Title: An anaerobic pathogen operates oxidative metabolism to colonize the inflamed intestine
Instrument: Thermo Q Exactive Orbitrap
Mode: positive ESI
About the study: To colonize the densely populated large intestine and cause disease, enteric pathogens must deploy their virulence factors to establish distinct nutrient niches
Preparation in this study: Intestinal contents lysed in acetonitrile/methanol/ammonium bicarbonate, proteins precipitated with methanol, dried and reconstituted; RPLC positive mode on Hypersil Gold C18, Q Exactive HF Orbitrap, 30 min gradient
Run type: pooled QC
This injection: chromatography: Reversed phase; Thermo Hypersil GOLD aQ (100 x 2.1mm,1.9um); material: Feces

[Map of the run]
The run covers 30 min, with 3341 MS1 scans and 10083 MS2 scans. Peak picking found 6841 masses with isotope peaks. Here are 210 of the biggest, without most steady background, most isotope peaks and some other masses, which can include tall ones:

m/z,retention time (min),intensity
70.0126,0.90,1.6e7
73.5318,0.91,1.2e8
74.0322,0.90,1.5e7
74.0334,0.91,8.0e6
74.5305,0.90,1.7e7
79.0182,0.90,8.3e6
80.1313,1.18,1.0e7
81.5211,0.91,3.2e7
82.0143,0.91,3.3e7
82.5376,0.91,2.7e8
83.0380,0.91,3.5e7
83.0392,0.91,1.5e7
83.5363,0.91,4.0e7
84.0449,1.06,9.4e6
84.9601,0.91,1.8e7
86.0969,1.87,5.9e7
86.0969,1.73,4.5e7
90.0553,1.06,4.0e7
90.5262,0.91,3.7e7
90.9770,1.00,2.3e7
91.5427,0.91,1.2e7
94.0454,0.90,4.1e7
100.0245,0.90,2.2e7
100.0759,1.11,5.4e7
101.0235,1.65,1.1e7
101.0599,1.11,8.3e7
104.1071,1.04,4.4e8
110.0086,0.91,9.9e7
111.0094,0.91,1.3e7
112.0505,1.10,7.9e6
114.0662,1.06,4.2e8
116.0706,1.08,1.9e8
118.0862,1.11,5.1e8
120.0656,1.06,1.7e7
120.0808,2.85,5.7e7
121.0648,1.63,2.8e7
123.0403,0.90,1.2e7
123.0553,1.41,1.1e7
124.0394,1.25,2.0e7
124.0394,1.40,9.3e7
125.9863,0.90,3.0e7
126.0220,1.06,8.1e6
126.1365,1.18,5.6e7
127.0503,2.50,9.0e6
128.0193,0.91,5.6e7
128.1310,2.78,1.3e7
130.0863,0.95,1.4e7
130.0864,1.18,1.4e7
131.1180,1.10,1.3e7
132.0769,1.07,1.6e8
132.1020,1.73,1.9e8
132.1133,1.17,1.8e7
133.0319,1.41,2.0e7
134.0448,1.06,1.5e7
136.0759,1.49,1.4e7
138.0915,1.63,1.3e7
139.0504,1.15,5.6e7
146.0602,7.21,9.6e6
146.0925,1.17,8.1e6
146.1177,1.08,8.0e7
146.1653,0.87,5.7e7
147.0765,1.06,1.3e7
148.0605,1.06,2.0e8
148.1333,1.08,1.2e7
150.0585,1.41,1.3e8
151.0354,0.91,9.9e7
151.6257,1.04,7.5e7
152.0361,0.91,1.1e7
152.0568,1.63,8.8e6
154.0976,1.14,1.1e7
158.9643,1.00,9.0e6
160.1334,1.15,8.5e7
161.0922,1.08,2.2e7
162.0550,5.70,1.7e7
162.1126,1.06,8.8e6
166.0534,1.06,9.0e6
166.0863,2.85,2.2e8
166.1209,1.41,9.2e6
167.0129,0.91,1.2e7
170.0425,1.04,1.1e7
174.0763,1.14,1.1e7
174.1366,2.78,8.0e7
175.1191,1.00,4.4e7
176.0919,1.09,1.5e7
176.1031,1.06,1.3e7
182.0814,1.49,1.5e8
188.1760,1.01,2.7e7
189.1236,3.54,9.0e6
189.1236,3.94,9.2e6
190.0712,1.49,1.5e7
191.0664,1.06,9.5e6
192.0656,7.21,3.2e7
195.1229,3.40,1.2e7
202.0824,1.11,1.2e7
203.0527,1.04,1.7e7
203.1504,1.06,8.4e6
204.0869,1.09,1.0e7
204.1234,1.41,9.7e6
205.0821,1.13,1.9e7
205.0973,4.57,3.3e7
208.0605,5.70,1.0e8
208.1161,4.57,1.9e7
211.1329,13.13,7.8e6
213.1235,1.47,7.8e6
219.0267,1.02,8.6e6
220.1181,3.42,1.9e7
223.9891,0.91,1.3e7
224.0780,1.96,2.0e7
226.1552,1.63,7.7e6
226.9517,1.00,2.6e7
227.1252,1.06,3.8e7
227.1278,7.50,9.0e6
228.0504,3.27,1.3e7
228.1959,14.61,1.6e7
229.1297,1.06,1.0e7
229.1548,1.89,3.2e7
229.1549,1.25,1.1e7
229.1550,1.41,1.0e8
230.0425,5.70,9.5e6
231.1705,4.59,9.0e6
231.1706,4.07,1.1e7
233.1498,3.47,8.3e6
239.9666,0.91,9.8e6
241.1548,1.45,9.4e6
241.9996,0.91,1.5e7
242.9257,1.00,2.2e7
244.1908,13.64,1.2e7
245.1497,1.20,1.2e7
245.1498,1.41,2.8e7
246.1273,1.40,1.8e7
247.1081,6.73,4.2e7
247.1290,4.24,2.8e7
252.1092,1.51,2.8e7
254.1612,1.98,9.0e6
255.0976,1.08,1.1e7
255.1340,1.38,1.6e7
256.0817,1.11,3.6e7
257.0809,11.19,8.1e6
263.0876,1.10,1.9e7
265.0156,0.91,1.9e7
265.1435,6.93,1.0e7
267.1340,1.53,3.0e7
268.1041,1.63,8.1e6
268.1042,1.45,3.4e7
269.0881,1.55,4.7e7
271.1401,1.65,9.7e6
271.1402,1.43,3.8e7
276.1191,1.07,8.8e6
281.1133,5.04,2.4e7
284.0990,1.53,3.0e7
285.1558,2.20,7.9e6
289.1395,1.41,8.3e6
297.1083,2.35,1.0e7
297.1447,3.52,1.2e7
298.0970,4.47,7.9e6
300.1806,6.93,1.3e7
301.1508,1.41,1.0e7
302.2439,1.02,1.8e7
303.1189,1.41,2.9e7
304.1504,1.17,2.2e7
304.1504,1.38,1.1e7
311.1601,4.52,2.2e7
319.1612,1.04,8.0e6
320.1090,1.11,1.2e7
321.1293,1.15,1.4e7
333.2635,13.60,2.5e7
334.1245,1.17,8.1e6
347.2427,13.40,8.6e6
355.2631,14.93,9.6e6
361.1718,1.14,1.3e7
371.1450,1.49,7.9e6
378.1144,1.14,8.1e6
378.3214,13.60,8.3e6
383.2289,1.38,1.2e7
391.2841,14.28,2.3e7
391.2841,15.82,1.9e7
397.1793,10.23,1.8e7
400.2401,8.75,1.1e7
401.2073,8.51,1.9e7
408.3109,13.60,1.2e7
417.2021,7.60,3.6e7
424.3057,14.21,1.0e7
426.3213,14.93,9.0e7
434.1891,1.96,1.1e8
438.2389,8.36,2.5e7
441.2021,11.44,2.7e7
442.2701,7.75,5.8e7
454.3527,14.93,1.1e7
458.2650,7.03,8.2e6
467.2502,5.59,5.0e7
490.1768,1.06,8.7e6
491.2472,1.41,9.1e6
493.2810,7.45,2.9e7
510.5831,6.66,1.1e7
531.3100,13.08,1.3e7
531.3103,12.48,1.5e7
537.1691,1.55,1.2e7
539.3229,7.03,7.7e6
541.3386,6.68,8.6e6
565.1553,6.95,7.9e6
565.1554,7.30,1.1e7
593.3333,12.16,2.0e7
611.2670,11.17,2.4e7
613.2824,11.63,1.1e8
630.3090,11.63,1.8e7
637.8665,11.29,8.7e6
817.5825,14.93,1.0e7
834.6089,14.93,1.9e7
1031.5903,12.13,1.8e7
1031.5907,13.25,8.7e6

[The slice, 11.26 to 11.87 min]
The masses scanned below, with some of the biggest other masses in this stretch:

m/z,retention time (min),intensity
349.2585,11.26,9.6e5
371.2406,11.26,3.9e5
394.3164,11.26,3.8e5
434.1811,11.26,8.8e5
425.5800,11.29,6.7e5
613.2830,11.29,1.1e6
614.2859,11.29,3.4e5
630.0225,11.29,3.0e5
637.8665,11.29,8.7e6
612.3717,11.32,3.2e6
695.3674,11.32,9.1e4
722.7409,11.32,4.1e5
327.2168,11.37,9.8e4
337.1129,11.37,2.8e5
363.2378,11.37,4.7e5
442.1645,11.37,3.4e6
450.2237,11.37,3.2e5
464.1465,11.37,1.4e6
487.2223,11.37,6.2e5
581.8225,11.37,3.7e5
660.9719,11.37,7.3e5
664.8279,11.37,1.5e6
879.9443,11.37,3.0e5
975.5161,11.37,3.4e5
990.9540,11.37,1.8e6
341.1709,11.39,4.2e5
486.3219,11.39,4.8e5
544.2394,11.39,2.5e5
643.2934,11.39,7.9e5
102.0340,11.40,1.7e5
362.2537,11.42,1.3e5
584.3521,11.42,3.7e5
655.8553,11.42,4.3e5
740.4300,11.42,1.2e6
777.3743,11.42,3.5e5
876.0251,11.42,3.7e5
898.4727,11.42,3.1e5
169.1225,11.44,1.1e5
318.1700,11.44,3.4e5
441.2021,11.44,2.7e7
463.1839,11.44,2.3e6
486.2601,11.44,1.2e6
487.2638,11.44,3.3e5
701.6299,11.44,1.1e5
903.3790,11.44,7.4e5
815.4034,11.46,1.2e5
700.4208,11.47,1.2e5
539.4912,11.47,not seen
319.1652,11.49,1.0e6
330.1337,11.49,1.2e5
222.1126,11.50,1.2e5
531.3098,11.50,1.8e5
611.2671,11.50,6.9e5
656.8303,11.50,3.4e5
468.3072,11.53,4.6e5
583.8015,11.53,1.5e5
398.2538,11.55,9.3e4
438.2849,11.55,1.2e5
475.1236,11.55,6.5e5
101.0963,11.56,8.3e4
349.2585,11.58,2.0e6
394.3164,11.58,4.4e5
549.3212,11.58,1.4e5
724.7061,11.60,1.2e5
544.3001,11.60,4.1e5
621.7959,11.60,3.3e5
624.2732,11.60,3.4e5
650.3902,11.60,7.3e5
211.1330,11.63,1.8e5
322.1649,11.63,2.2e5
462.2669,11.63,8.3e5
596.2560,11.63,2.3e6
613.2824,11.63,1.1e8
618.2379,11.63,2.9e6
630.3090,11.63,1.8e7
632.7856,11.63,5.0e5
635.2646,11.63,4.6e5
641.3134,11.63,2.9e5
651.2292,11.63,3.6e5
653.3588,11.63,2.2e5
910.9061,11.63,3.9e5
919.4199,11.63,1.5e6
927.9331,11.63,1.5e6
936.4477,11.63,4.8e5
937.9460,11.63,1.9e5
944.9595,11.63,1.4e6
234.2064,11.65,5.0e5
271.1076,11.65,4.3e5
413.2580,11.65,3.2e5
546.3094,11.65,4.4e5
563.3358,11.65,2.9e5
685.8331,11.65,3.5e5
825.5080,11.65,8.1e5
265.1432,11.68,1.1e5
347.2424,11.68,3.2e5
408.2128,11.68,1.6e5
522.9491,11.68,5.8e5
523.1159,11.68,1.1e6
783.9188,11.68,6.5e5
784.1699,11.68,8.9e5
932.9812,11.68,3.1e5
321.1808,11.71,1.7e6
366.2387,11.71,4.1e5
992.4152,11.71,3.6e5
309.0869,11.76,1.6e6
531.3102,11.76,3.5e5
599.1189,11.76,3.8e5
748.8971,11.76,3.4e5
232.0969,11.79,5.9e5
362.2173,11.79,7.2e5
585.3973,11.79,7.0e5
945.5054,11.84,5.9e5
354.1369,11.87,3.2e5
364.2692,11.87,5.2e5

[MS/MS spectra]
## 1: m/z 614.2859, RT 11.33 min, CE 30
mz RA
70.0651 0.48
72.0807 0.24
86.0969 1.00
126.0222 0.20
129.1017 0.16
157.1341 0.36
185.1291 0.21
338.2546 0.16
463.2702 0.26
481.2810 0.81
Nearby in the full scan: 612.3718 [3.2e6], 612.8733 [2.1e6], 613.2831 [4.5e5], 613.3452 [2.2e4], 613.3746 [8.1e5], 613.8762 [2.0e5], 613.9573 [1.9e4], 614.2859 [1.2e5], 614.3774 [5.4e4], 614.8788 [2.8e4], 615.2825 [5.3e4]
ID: [M+NH4]+ of C26H45NO10S2; a weak lead is 3-Sulfocholyltaurine, CC(CCC(=O)NCCS(=O)(=O)O)C1CCC2C3C(O)CC4CC(OS(=O)(=O)O)CCC4(C)C3CC(O)C12C or something close to it. Estimated probability 0.52. Class: Steroids and steroid derivatives. The selected precursor is its M+1 isotope peak. The spectrum may be mixed.

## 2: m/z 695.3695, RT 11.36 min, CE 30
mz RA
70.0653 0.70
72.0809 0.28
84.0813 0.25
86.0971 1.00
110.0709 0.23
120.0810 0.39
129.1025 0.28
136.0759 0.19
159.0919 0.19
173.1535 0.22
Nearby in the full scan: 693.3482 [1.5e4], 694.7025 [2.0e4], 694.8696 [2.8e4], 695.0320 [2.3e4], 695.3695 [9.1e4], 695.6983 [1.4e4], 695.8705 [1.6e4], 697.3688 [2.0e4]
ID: Low-mass fragments fit 173.1535 C10H21O2+, 159.0919 C10H11N2+, 136.0759 C8H10NO+, 129.1025 C6H13N2O+, 120.0810 C8H10N+, 110.0709 C5H8N3+, 84.0813 C5H10N+, 72.0809 C4H10N+, 70.0653 C4H8N+. Often a marker: 159.0919 (tryptophan immonium), 136.0759 (tyrosine immonium), 120.0810 (phenylalanine immonium); isomers are possible.

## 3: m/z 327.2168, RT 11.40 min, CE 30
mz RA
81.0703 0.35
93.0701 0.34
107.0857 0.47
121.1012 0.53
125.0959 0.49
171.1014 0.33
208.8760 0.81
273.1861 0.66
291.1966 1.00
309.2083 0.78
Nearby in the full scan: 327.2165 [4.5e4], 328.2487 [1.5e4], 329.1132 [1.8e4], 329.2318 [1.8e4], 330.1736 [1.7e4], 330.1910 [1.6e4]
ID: Mass differences fit 2 H2O to 291.1966, 3 H2O to 273.1861. Low-mass fragments fit 171.1014 C9H15O3+, 125.0959 C8H13O+, 121.1012 C9H13+, 107.0857 C8H11+, 93.0701 C7H9+, 81.0703 C6H9+.

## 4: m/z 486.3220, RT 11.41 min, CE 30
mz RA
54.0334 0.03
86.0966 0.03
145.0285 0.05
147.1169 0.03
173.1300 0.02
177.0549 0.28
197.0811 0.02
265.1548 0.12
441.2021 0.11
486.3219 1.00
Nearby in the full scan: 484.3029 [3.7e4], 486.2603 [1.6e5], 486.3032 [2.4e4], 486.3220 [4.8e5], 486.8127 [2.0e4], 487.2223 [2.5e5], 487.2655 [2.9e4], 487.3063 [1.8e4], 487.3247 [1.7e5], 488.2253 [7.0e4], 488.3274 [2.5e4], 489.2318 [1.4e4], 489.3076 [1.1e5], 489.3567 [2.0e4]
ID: Likely formula C29H43NO5 ([M+H]+, ion C29H44NO5+). This scan alone may not settle the call. Estimated probability 0.74.
Peaks: 54.0334 C3H4N+; 86.0966 C5H12N+; 145.0285 C9H5O2+; 147.1169 C11H15+; 177.0549 C10H9O3+; 197.0811 C10H13O4+; 486.3219 C29H44NO5+ (precursor)

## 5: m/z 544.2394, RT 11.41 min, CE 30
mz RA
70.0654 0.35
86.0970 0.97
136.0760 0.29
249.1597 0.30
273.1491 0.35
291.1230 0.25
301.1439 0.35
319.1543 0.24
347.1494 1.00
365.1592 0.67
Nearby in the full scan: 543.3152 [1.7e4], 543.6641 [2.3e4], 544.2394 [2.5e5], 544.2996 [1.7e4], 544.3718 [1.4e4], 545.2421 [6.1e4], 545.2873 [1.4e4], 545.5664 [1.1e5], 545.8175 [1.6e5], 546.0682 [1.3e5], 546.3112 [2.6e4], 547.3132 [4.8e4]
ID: The ion is C25H38NO12+. This scan alone may not settle the call. Estimated probability 0.96.
Peaks: 273.1491 C17H21O3+; 291.1230 C16H19O5+; 301.1439 C18H21O4+; 319.1543 C18H23O5+; 347.1494 C19H23O6+ (C6H15NO6 lost); 365.1592 C19H25O7+ (C6H13NO5 lost)

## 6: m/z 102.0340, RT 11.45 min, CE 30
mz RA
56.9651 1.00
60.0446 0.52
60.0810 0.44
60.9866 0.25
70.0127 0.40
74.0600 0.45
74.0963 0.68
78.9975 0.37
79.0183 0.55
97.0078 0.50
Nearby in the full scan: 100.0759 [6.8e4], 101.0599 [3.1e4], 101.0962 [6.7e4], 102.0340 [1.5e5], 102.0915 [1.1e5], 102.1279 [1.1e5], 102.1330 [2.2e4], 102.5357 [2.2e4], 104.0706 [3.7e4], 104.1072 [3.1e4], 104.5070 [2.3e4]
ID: No annotation. The spectrum may be mixed.

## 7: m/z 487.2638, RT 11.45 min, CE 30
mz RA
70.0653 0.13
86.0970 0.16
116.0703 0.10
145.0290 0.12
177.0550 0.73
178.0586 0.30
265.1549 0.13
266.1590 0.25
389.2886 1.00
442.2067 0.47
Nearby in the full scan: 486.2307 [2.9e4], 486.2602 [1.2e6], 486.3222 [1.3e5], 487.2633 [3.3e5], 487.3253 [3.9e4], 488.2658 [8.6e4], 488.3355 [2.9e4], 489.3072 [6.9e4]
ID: Mass differences fit C2H7N to 442.2067. Low-mass fragments fit 116.0703 C5H10NO2+, 86.0970 C5H12N+, 70.0653 C4H8N+. Often a marker: 86.0970 (leucine or isoleucine immonium); isomers are possible.

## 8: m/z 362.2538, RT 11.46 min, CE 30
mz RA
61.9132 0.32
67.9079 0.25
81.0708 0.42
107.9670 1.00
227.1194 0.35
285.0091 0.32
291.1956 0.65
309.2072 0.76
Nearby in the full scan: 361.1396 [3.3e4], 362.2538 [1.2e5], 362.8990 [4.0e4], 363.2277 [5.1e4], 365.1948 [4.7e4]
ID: The ion is C18H36NO6+. This scan alone may not settle the call.

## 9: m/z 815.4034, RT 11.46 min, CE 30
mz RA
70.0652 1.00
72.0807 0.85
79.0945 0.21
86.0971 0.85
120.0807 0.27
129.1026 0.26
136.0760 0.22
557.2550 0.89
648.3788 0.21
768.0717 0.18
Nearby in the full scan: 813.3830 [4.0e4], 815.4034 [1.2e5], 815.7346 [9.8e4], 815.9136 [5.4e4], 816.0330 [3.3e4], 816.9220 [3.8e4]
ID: Low-mass fragments fit 136.0760 C8H10NO+, 129.1026 C6H13N2O+, 120.0807 C8H10N+, 72.0807 C4H10N+, 70.0652 C4H8N+. Often a marker: 136.0760 (tyrosine immonium), 120.0807 (phenylalanine immonium), 70.0652 (proline immonium); isomers are possible. The spectrum may be mixed.

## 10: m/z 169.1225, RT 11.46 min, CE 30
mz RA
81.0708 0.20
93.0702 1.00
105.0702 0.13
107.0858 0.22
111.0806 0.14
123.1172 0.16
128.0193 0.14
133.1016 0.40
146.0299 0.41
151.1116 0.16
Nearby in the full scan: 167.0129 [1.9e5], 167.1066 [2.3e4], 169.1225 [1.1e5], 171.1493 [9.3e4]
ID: Likely formula C10H16O2 ([M+H]+, ion C10H17O2+). Estimated probability 0.83.
Peaks: 81.0708 C6H9+ (C4H8O2 lost); 93.0702 C7H9+ (C3H8O2 lost); 105.0702 C8H9+; 107.0858 C8H11+ (C2H6O2 lost); 111.0806 C7H11O+ (C3H6O lost); 123.1172 C9H15+ (CH2O2 lost); 133.1016 C10H13+ (2 H2O lost); 151.1116 C10H15O+ (H2O lost)

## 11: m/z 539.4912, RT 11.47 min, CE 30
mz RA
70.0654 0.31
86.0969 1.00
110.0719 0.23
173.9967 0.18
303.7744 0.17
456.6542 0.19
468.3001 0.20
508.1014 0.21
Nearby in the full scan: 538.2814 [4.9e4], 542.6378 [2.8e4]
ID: Low-mass fragments fit 110.0719 C5H8N3+, 86.0969 C5H12N+, 70.0654 C4H8N+. Often a marker: 110.0719 (histidine immonium), 86.0969 (leucine or isoleucine immonium), 70.0654 (proline immonium); isomers are possible.

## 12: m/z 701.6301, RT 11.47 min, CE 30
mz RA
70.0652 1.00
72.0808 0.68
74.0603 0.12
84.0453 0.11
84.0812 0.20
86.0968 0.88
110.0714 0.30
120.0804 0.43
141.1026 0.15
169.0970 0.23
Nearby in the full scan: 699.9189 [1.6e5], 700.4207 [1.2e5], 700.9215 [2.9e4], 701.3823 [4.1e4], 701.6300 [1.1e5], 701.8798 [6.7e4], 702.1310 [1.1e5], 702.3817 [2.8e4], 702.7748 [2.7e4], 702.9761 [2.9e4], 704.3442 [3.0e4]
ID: Ranked ion formulas (unconfirmed): C43H81N4O3+ 0.09. Low-mass fragments fit 169.0970 C8H13N2O2+, 141.1026 C7H13N2O+, 120.0804 C8H10N+, 110.0714 C5H8N3+, 86.0968 C5H12N+, 84.0812 C5H10N+, 74.0603 C3H8NO+, 72.0808 C4H10N+, 70.0652 C4H8N+. Often a marker: 120.0804 (phenylalanine immonium), 110.0714 (histidine immonium), 86.0968 (leucine or isoleucine immonium); isomers are possible. The spectrum may be mixed.

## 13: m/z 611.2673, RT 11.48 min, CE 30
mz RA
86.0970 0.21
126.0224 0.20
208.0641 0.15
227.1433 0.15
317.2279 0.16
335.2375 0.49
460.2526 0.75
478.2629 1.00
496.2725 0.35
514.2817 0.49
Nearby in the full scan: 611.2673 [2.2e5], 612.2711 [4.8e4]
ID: Likely formula C26H43NO10S2 ([M+NH4]+, ion C26H47N2O10S2+).

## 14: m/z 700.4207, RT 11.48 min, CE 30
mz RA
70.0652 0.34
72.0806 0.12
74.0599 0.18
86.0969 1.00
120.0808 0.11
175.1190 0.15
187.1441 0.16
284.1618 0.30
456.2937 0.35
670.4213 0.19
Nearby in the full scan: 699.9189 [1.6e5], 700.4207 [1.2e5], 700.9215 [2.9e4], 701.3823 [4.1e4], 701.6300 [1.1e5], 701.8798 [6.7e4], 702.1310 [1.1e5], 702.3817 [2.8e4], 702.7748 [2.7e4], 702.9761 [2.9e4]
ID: Low-mass fragments fit 120.0808 C8H10N+, 86.0969 C5H12N+, 74.0599 C3H8NO+, 72.0806 C4H10N+, 70.0652 C4H8N+. Often a marker: 86.0969 (leucine or isoleucine immonium), 70.0652 (proline immonium); isomers are possible. The spectrum may be mixed.

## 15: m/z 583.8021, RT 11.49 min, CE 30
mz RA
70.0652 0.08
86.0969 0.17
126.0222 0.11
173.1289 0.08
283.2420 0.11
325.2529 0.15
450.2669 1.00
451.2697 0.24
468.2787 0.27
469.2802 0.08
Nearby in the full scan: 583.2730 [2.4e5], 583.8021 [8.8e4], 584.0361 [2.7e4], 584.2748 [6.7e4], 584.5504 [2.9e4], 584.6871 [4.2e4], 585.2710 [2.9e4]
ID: Low-mass fragments fit 173.1289 C8H17N2O2+, 86.0969 C5H12N+, 70.0652 C4H8N+. Often a marker: 86.0969 (leucine or isoleucine immonium); isomers are possible. The spectrum may be mixed.

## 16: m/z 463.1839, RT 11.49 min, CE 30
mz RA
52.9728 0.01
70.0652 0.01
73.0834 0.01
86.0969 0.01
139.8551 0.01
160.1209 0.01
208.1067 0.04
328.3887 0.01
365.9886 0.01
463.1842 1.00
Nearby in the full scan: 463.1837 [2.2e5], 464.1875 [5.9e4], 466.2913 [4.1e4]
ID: Likely Diferuloyl putrescine, COc1cc(C=CC(=O)NCCCCNC(=O)C=Cc2ccc(O)c(OC)c2)ccc1O (C24H28N2O6, [M+Na]+). This ion alone may not settle the call. Estimated probability 0.89.
Peaks: 70.0652 C4H8N+; 86.0969 C5H12N+; 463.1842 C24H28N2NaO6+ (precursor)

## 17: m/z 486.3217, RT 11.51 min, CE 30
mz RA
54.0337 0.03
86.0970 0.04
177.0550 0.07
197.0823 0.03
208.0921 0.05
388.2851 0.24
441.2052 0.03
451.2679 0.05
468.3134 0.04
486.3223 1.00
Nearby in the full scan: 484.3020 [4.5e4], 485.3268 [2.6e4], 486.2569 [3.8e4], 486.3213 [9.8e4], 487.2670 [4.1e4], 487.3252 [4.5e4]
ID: Ion formula probably C29H44NO5+. This scan alone may not settle the call. Estimated probability 0.76.
Peaks: 54.0337 C3H4N+; 86.0970 C5H12N+; 177.0550 C10H9O3+; 388.2851 C24H38NO3+ (C5H6O2 lost); 486.3223 C29H44NO5+ (precursor)

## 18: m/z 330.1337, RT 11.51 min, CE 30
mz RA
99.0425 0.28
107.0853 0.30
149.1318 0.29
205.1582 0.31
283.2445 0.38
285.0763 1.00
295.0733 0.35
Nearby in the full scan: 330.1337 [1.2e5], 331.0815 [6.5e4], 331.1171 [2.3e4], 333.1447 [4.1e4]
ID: Ion formula probably C18H20NO5+.

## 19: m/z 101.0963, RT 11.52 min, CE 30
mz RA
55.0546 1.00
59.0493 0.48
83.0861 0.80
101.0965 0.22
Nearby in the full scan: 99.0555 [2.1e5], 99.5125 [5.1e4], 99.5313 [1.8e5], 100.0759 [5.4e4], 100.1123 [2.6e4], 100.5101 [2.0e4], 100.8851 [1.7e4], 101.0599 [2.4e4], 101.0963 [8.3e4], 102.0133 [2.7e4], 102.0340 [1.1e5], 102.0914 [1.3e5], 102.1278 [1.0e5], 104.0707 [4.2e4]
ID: Likely formula C6H12O ([M+H]+, ion C6H13O+). Estimated probability 0.73.
Peaks: 55.0546 C4H7+ (C2H6O lost); 59.0493 C3H7O+ (C3H6 lost); 83.0861 C6H11+ (H2O lost); 101.0965 C6H13O+ (precursor)

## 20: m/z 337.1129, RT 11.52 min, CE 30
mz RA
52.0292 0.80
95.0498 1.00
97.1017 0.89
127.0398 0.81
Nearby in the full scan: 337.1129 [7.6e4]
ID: Ion formula probably C13H21O10+. This scan alone may not settle the call. Estimated probability 0.74.
Peaks: 95.0498 C6H7O+; 97.1017 C7H13+; 127.0398 C6H7O3+

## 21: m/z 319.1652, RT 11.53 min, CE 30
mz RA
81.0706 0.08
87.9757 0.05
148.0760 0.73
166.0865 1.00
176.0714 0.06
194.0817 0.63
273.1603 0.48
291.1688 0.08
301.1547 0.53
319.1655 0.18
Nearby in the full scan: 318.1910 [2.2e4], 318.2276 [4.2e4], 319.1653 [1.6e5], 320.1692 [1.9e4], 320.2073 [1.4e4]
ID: Likely formula C17H22N2O4 ([M+H]+, ion C17H23N2O4+). Estimated probability 0.94.
Peaks: 81.0706 C6H9+; 148.0760 C9H10NO+ (C8H13NO3 lost); 166.0865 C9H12NO2+ (C8H11NO2 lost); 176.0714 C10H10NO2+ (C7H13NO2 lost); 194.0817 C10H12NO3+ (C7H11NO lost); 273.1603 C16H21N2O2+ (CH2O2 lost); 301.1547 C17H21N2O3+ (H2O lost); 319.1655 C17H23N2O4+ (precursor)

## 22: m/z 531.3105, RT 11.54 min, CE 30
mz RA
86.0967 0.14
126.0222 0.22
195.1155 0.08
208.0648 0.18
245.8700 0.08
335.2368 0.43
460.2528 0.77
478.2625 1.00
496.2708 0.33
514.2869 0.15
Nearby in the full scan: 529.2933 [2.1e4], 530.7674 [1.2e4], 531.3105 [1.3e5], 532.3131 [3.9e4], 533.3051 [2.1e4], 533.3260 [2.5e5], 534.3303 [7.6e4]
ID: Likely formula C26H43NO7S ([M+NH4]+, ion C26H47N2O7S+). Estimated probability 0.93. Class: Steroids and steroid derivatives.
Peaks: 86.0967 C5H12N+; 126.0222 C2H8NO3S+; 195.1155 C7H19N2O2S+; 208.0648 C7H14NO4S+; 460.2528 C26H38NO4S+; 478.2625 C26H40NO5S+ (2 H2O + NH3 lost)

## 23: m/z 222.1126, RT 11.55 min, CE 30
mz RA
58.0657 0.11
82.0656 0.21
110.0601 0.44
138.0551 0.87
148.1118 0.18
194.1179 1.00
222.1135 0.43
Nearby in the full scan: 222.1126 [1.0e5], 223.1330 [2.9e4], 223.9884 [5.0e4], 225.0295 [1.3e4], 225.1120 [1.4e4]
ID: Likely formula C12H15NO3 ([M+H]+, ion C12H16NO3+). Estimated probability 0.78.
Candidates for C12H15NO3 [M+H]+, with the chance of each: CCC(C)C1C(=O)OCc2ccc(C=O)n21: 0.42; Cc1ccc(C=O)n1C1C(=O)OC(C)C1C (in silico): 0.03; something else: 0.55
Peaks: 58.0657 C3H8N+ (C9H8O3 lost); 82.0656 C5H8N+ (C7H8O3 lost); 110.0601 C6H8NO+ (C6H8O2 lost); 138.0551 C7H8NO2+ (C5H8O lost); 148.1118 C10H14N+ (C2H2O3 lost); 194.1179 C11H16NO2+ (CO lost); 222.1135 C12H16NO3+ (precursor)

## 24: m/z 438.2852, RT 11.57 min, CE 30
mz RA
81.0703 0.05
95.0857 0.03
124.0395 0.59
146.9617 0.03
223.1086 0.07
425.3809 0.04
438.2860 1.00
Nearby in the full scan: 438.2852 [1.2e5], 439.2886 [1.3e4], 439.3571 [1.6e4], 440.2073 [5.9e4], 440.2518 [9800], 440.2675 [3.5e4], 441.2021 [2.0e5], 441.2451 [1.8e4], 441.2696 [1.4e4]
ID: The ion is C24H40NO6+. This ion alone may not settle the call. Estimated probability 0.92.
Peaks: 81.0703 C6H9+; 95.0857 C7H11+; 124.0395 C6H6NO2+; 438.2860 C24H40NO6+ (precursor)

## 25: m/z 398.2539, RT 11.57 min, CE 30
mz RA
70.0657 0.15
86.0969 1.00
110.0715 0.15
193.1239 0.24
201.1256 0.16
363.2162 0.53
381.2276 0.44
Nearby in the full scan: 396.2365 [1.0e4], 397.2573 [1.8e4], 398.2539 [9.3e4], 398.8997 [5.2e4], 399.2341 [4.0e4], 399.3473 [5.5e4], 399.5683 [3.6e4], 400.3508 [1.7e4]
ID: Ion formula probably C21H36NO6+. Estimated probability 0.74.
Peaks: 363.2162 C21H31O5+ (H2O + NH3 lost); 381.2276 C21H33O6+ (NH3 lost)

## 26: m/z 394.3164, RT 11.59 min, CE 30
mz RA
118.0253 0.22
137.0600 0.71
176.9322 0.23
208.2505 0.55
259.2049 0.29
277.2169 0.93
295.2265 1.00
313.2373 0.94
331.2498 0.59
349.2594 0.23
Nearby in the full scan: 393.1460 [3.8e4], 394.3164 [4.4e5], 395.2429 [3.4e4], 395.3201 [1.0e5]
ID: Ranked ion formulas (unconfirmed): C20H44NO6+ 0.85. Assuming C20H44NO6+: peaks explained: 349.2594 C18H37O6+, 313.2373 C18H33O4+, 295.2265 C18H31O3+, 277.2169 C18H29O2+, 137.0600 C8H9O2+. Mass differences fit C2H7N to 349.2594.

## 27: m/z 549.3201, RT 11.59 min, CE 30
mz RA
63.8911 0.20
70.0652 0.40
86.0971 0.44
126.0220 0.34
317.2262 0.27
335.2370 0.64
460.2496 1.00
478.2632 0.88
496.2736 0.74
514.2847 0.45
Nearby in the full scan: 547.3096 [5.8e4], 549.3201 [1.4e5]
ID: Likely formula C26H45NO8S ([M+NH4]+, ion C26H49N2O8S+). Estimated probability 0.93. Class: Steroids and steroid derivatives.
Candidates for C26H45NO8S [M+NH4]+, with the chance of each: CC(CCC(=O)NCCS(=O)(=O)O)C1CCC2(O)C3C(O)CC4CC(O)CC(O)C4(C)C3CCC12C: 0.09; CC(CCC(=O)NCCS(=O)(=O)O)C1CCC2C3C(O)CC4C(O)C(O)CCC4(C)C3CC(O)C12C: 0.05; CC(CCC(=O)NCCS(=O)(=O)O)C1CCC2C3C(O)C(O)C4CC(O)C(O)CC4(C)C3CCC12C (in silico): 0.04; something else: 0.82
Peaks: 70.0652 C4H8N+; 86.0971 C5H12N+; 126.0220 C2H8NO3S+; 317.2262 C16H33N2O2S+; 460.2496 C23H40O7S+•; 478.2632 C26H40NO5S+; 496.2736 C26H42NO6S+ (2 H2O + NH3 lost); 514.2847 C26H44NO7S+ (H2O + NH3 lost)

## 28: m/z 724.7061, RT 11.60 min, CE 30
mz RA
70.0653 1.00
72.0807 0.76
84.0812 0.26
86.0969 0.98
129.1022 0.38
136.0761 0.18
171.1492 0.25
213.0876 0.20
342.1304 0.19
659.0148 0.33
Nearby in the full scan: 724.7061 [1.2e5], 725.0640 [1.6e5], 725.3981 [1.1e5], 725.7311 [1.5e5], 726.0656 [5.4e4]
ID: Low-mass fragments fit 171.1492 C9H19N2O+, 136.0761 C8H10NO+, 129.1022 C6H13N2O+, 86.0969 C5H12N+, 84.0812 C5H10N+, 72.0807 C4H10N+, 70.0653 C4H8N+. Often a marker: 136.0761 (tyrosine immonium), 86.0969 (leucine or isoleucine immonium), 84.0812 (lysine or pipecolate immonium); isomers are possible. The spectrum may be mixed.

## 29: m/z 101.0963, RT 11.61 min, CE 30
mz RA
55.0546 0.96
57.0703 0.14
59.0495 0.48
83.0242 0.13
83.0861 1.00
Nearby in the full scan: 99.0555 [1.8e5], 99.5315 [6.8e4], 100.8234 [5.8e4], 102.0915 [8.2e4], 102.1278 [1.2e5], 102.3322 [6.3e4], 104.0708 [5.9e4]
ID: Likely formula C6H12O ([M+H]+, ion C6H13O+). Estimated probability 0.73.
Peaks: 55.0546 C4H7+ (C2H6O lost); 57.0703 C4H9+ (C2H4O lost); 59.0495 C3H7O+ (C3H6 lost); 83.0861 C6H11+ (H2O lost)

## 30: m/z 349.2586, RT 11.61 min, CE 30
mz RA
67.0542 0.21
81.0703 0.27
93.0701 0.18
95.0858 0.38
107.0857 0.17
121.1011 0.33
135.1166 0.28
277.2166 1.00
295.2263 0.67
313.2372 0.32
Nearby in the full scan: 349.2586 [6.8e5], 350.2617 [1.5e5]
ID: The ion is best explained as C18H37O6+.
Peaks: 67.0542 C5H7+; 81.0703 C6H9+; 93.0701 C7H9+; 95.0858 C7H11+; 107.0857 C8H11+; 121.1011 C9H13+; 135.1166 C10H15+; 277.2166 C18H29O2+; 295.2263 C18H31O3+ (3 H2O lost); 313.2372 C18H33O4+ (2 H2O lost)

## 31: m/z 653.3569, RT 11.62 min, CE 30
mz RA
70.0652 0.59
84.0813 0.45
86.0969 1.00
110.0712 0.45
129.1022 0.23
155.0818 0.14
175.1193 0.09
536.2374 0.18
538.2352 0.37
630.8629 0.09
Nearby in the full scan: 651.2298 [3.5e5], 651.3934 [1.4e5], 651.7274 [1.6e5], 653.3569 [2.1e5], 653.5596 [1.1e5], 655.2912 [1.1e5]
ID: Low-mass fragments fit 155.0818 C7H11N2O2+, 129.1022 C6H13N2O+, 110.0712 C5H8N3+, 86.0969 C5H12N+, 84.0813 C5H10N+, 70.0652 C4H8N+. Often a marker: 110.0712 (histidine immonium), 86.0969 (leucine or isoleucine immonium), 84.0813 (lysine or pipecolate immonium); isomers are possible.

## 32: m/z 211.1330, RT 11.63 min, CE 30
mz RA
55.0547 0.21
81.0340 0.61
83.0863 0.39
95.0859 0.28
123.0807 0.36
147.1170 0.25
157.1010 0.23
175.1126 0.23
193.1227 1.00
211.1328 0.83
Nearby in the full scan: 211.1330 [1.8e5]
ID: The ion is C12H19O3+. May be an in-source fragment. Estimated probability 0.99.
Peaks: 55.0547 C4H7+ (C8H12O3 lost); 81.0340 C5H5O+ (C7H14O2 lost); 83.0863 C6H11+ (C6H8O3 lost); 95.0859 C7H11+ (C5H8O3 lost); 123.0807 C8H11O+ (C4H8O2 lost); 147.1170 C11H15+ (CH2O2 + H2O lost); 157.1010 C12H13+ (3 H2O lost); 175.1126 C12H15O+ (2 H2O lost); 193.1227 C12H17O2+ (H2O lost); 211.1328 C12H19O3+ (precursor)

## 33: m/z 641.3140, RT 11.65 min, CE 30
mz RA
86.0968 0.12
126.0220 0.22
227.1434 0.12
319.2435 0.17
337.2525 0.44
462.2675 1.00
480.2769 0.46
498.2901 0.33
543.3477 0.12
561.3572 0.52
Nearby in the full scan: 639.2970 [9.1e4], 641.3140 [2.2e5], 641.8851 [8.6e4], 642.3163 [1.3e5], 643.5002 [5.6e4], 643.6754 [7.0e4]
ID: Mass differences fit SO3 to 561.3572. Low-mass fragments fit 86.0968 C5H12N+.

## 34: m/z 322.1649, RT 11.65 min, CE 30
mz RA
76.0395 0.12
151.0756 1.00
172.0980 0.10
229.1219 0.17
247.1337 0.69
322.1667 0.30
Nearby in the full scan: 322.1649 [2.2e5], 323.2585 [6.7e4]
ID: Likely formula C17H23NO5 ([M+H]+, ion C17H24NO5+). Estimated probability 0.97. Class: Carboxylic acids and derivatives.
Candidates for C17H23NO5 [M+H]+, with the chance of each: Cc1c(O)cc2c(c1C)OC(C)(CCC(=O)NCC(=O)O)CC2 (in silico): 0.22; something else: 0.78
Peaks: 76.0395 C2H6NO2+; 151.0756 C9H11O2+ (C8H13NO3 lost); 172.0980 C8H14NO3+ (C9H10O2 lost); 229.1219 C15H17O2+ (C2H7NO3 lost); 247.1337 C15H19O3+ (C2H5NO2 lost); 322.1667 C17H24NO5+ (precursor)

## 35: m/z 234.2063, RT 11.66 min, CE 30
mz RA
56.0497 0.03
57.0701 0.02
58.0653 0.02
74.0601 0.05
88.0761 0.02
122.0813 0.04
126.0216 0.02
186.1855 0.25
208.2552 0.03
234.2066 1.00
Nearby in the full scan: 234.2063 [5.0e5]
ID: The ion is C12H28NO3+. Estimated probability 0.99. Class: Organonitrogen compounds.
Peaks: 56.0497 C3H6N+; 57.0701 C4H9+ (C8H19NO3 lost); 58.0653 C3H8N+ (C9H20O3 lost); 74.0601 C3H8NO+ (C9H20O2 lost); 88.0761 C4H10NO+ (C8H18O2 lost); 122.0813 C4H12NO3+ (C8H16 lost); 186.1855 C11H24NO+ (CH4O2 lost); 234.2066 C12H28NO3+ (precursor)

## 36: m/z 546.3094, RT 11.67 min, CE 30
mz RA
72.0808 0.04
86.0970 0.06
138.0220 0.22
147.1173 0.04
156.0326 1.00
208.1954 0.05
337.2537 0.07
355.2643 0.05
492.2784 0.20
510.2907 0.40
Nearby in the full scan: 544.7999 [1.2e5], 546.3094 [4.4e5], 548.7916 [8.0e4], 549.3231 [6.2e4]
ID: Likely formula C27H47NO8S ([M+H]+, ion C27H48NO8S+). Estimated probability 0.96. Class: Steroids and steroid derivatives.
Candidates for C27H47NO8S [M+H]+, with the chance of each: CC(CCC(=O)NC(CO)CS(=O)(=O)O)C1CCC2C3C(O)C(O)C4CC(O)CCC4(C)C3CCC12C (in silico): 0.19; CC(CCC(=O)NC(CO)CS(=O)(=O)O)C1CCC2C3C(O)CC4CC(O)CCC4(C)C3CC(O)C12C: 0.07; something else: 0.74
Peaks: 86.0970 C5H12N+; 138.0220 C3H8NO3S+; 147.1173 C11H15+; 156.0326 C3H10NO4S+; 337.2537 C24H33O+; 355.2643 C24H35O2+; 492.2784 C27H42NO5S+ (3 H2O lost)

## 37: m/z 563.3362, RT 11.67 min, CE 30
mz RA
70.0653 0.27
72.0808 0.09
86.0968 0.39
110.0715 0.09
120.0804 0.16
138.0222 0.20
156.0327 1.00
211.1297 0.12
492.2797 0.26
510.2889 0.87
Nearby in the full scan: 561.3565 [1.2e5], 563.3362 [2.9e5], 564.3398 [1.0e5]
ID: Elutes with scan 36, and together they fit one molecule, C27H47NO8S, as [M+H]+ there and [M+NH4]+ here. The ion is then C27H51N2O8S+.
Peaks: 70.0653 C4H8N+; 72.0808 C4H10N+; 86.0968 C5H12N+; 120.0804 C8H10N+; 138.0222 C3H8NO3S+; 156.0327 C3H10NO4S+; 211.1297 C7H19N2O5+; 492.2797 C27H42NO5S+; 510.2889 C27H44NO6S+ (2 H2O + NH3 lost)

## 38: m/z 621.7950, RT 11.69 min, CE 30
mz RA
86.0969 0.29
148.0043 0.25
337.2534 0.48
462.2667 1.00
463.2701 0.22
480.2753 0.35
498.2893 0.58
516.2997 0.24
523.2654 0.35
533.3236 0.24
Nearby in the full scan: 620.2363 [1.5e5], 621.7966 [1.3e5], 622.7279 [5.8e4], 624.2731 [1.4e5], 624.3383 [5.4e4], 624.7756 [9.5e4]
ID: Low-mass fragments fit 86.0969 C5H12N+. Often a marker: 86.0969 (leucine or isoleucine immonium); isomers are possible.

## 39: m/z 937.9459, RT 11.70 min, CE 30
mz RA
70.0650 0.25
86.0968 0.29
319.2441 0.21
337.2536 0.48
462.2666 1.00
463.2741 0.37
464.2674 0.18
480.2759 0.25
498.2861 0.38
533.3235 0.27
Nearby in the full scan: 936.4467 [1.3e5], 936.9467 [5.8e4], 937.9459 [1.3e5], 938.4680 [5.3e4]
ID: Low-mass fragments fit 86.0968 C5H12N+, 70.0650 C4H8N+. Often a marker: 86.0968 (leucine or isoleucine immonium), 70.0650 (proline immonium); isomers are possible.

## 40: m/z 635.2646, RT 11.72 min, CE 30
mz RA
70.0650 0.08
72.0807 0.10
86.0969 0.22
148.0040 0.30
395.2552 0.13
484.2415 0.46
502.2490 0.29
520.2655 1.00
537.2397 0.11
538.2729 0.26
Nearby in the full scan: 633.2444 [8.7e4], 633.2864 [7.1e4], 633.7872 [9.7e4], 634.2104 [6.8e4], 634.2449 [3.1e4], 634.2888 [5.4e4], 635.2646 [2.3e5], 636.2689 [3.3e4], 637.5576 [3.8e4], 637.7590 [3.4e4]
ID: The ion is C26H48N2NaO10S2+. This ion alone may not settle the call. Estimated probability 0.97.
Peaks: 70.0650 C4H8N+; 72.0807 C4H10N+; 86.0969 C5H12N+; 484.2415 C21H42NO7S2+ (C5H6NNaO3 lost); 502.2490 C24H40NO8S+

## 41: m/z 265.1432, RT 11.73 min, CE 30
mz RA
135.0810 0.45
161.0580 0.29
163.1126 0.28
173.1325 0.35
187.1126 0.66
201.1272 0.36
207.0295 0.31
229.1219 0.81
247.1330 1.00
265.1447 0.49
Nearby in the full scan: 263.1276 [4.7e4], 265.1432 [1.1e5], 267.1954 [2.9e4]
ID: Likely formula C15H20O4 ([M+H]+, ion C15H21O4+). Estimated probability 1.00.
Peaks: 135.0810 C9H11O+ (C6H10O3 lost); 163.1126 C11H15O+ (C4H6O3 lost); 173.1325 C13H17+ (C2H4O4 lost); 187.1126 C13H15O+ (C2H6O3 lost); 201.1272 C14H17O+ (CH2O2 + H2O lost); 229.1219 C15H17O2+ (2 H2O lost); 247.1330 C15H19O3+ (H2O lost); 265.1447 C15H21O4+ (precursor)

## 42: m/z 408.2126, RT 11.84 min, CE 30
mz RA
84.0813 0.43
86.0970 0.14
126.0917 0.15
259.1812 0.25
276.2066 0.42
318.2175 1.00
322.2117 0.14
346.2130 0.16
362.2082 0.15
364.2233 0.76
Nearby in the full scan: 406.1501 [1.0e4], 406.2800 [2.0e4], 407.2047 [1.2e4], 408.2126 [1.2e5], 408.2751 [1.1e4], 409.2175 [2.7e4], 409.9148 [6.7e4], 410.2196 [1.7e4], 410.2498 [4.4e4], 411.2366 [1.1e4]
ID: Likely formula C20H29N3O6 ([M+H]+, ion C20H30N3O6+). Estimated probability 0.84.
Peaks: 84.0813 C5H10N+; 86.0970 C5H12N+; 126.0917 C7H12NO+; 259.1812 C16H23N2O+ (C4H7NO5 lost); 276.2066 C16H26N3O+ (C4H4O5 lost); 318.2175 C18H28N3O2+ (C2H2O4 lost); 346.2130 C19H28N3O3+ (CH2O3 lost); 362.2082 C19H28N3O4+ (CH2O2 lost); 364.2233 C19H30N3O4+ (CO2 lost)

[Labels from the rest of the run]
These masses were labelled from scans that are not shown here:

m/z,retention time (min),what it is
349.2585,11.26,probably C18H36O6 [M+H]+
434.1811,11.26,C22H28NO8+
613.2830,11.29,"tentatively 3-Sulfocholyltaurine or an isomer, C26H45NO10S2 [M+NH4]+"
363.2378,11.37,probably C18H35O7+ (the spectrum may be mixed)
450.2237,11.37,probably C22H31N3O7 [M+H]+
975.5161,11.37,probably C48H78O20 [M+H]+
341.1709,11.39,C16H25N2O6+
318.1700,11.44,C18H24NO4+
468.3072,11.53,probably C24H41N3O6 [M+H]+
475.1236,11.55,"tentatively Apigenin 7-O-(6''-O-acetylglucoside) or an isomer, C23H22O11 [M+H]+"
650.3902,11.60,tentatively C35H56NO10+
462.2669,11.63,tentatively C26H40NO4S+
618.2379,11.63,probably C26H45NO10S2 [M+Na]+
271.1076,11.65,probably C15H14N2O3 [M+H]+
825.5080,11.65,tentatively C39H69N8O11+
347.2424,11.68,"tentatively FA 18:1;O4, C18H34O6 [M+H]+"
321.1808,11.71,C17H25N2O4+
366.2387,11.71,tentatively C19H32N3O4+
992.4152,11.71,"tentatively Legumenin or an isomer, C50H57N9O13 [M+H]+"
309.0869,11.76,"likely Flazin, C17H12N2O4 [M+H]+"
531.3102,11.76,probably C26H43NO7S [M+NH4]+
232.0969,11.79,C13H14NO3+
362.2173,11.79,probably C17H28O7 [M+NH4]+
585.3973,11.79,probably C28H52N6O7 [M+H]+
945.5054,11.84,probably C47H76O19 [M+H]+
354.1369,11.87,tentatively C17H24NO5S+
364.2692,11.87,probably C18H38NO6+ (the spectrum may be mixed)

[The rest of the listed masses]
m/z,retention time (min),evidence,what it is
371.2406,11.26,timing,probably [M+Na]+ of the molecule that gives 349.2585 (C18H36O6)
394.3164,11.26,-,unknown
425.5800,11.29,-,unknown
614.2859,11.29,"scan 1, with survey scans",probably an isotope peak of 613.2830
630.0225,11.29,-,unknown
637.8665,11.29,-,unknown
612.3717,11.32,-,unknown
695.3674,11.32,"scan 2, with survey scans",probably an isotope peak of 694.6992
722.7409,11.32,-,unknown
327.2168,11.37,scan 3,unknown
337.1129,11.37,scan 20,tentatively C13H21O10+
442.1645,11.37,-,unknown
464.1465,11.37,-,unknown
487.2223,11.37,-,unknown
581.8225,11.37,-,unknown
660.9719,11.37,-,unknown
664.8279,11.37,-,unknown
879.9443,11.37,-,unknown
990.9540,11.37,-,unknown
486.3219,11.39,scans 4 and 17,probably C29H43NO5 [M+H]+
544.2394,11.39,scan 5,probably C25H38NO12+
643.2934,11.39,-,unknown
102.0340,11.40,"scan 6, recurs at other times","unknown (perhaps background, or a peak's tail)"
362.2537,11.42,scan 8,probably C18H36NO6+
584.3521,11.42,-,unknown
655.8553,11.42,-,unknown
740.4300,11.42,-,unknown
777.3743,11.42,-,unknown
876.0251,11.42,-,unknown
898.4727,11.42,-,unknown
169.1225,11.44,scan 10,probably C10H16O2 [M+H]+
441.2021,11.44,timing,probably [M+H]+ of the molecule that gives 463.1839 (likely Diferuloyl putrescine)
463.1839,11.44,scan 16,"likely Diferuloyl putrescine, C24H28N2O6 [M+Na]+"
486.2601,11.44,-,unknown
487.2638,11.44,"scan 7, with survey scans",probably an isotope peak of 486.2601
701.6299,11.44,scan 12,unknown
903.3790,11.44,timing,probably [2M+Na]+ of the molecule that gives 463.1839 (likely Diferuloyl putrescine)
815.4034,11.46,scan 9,unknown
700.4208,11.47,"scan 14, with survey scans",probably an isotope peak of 699.9189
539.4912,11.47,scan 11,unknown
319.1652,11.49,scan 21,probably C17H22N2O4 [M+H]+
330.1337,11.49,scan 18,tentatively C18H20NO5+
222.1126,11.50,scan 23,probably C12H15NO3 [M+H]+
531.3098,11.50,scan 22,probably C26H43NO7S [M+NH4]+
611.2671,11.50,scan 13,probably C26H43NO10S2 [M+NH4]+
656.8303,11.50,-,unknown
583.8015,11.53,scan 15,unknown
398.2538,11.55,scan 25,tentatively C21H36NO6+
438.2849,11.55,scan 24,probably C24H40NO6+
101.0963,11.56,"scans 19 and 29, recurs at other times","probably C6H12O [M+H]+ (perhaps background, or a peak's tail)"
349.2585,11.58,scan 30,C18H37O6+
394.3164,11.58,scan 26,unknown
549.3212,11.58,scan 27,probably C26H45NO8S [M+NH4]+
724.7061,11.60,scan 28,unknown
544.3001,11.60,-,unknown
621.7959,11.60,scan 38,unknown
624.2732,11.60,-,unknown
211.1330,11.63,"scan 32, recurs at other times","C12H19O3+ (perhaps background, or a peak's tail)"
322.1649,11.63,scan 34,probably C17H23NO5 [M+H]+
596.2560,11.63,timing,probably [M+H]+ of the molecule that gives 618.2379 (C26H45NO10S2)
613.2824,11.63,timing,probably [M+NH4]+ of the molecule that gives 618.2379 (C26H45NO10S2)
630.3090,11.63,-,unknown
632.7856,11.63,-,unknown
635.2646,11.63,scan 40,probably C26H48N2NaO10S2+
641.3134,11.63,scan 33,unknown
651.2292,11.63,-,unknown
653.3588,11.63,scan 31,unknown
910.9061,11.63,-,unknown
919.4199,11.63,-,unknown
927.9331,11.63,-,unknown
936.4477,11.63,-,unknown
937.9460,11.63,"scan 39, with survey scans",probably an isotope peak of 936.4477
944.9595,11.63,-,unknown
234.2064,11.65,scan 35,C12H28NO3+
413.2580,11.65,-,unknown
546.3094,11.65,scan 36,probably C27H47NO8S [M+H]+
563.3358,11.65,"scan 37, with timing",probably [M+NH4]+ of the molecule that gives 546.3094 (C27H47NO8S)
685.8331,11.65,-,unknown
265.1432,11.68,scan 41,probably C15H20O4 [M+H]+
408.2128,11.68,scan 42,probably C20H29N3O6 [M+H]+
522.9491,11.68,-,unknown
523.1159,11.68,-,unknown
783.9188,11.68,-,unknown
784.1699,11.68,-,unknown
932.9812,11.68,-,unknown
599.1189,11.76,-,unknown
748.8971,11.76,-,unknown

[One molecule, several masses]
- At 11.26 min, 2 masses probably come from one molecule, C18H36O6: 349.2585 [M+H]+ and 371.2406 [M+Na]+.
- At 11.44 min, 3 masses probably come from one molecule, likely Diferuloyl putrescine (C24H28N2O6): 463.1839 [M+Na]+, 441.2021 [M+H]+ and 903.3790 [2M+Na]+.
- At 11.63 min, 3 masses probably come from one molecule, C26H45NO10S2: 618.2379 [M+Na]+, 596.2560 [M+H]+ and 613.2824 [M+NH4]+.
- At 11.65 min, 2 masses probably come from one molecule, C27H47NO8S: 546.3094 [M+H]+ and 563.3358 [M+NH4]+.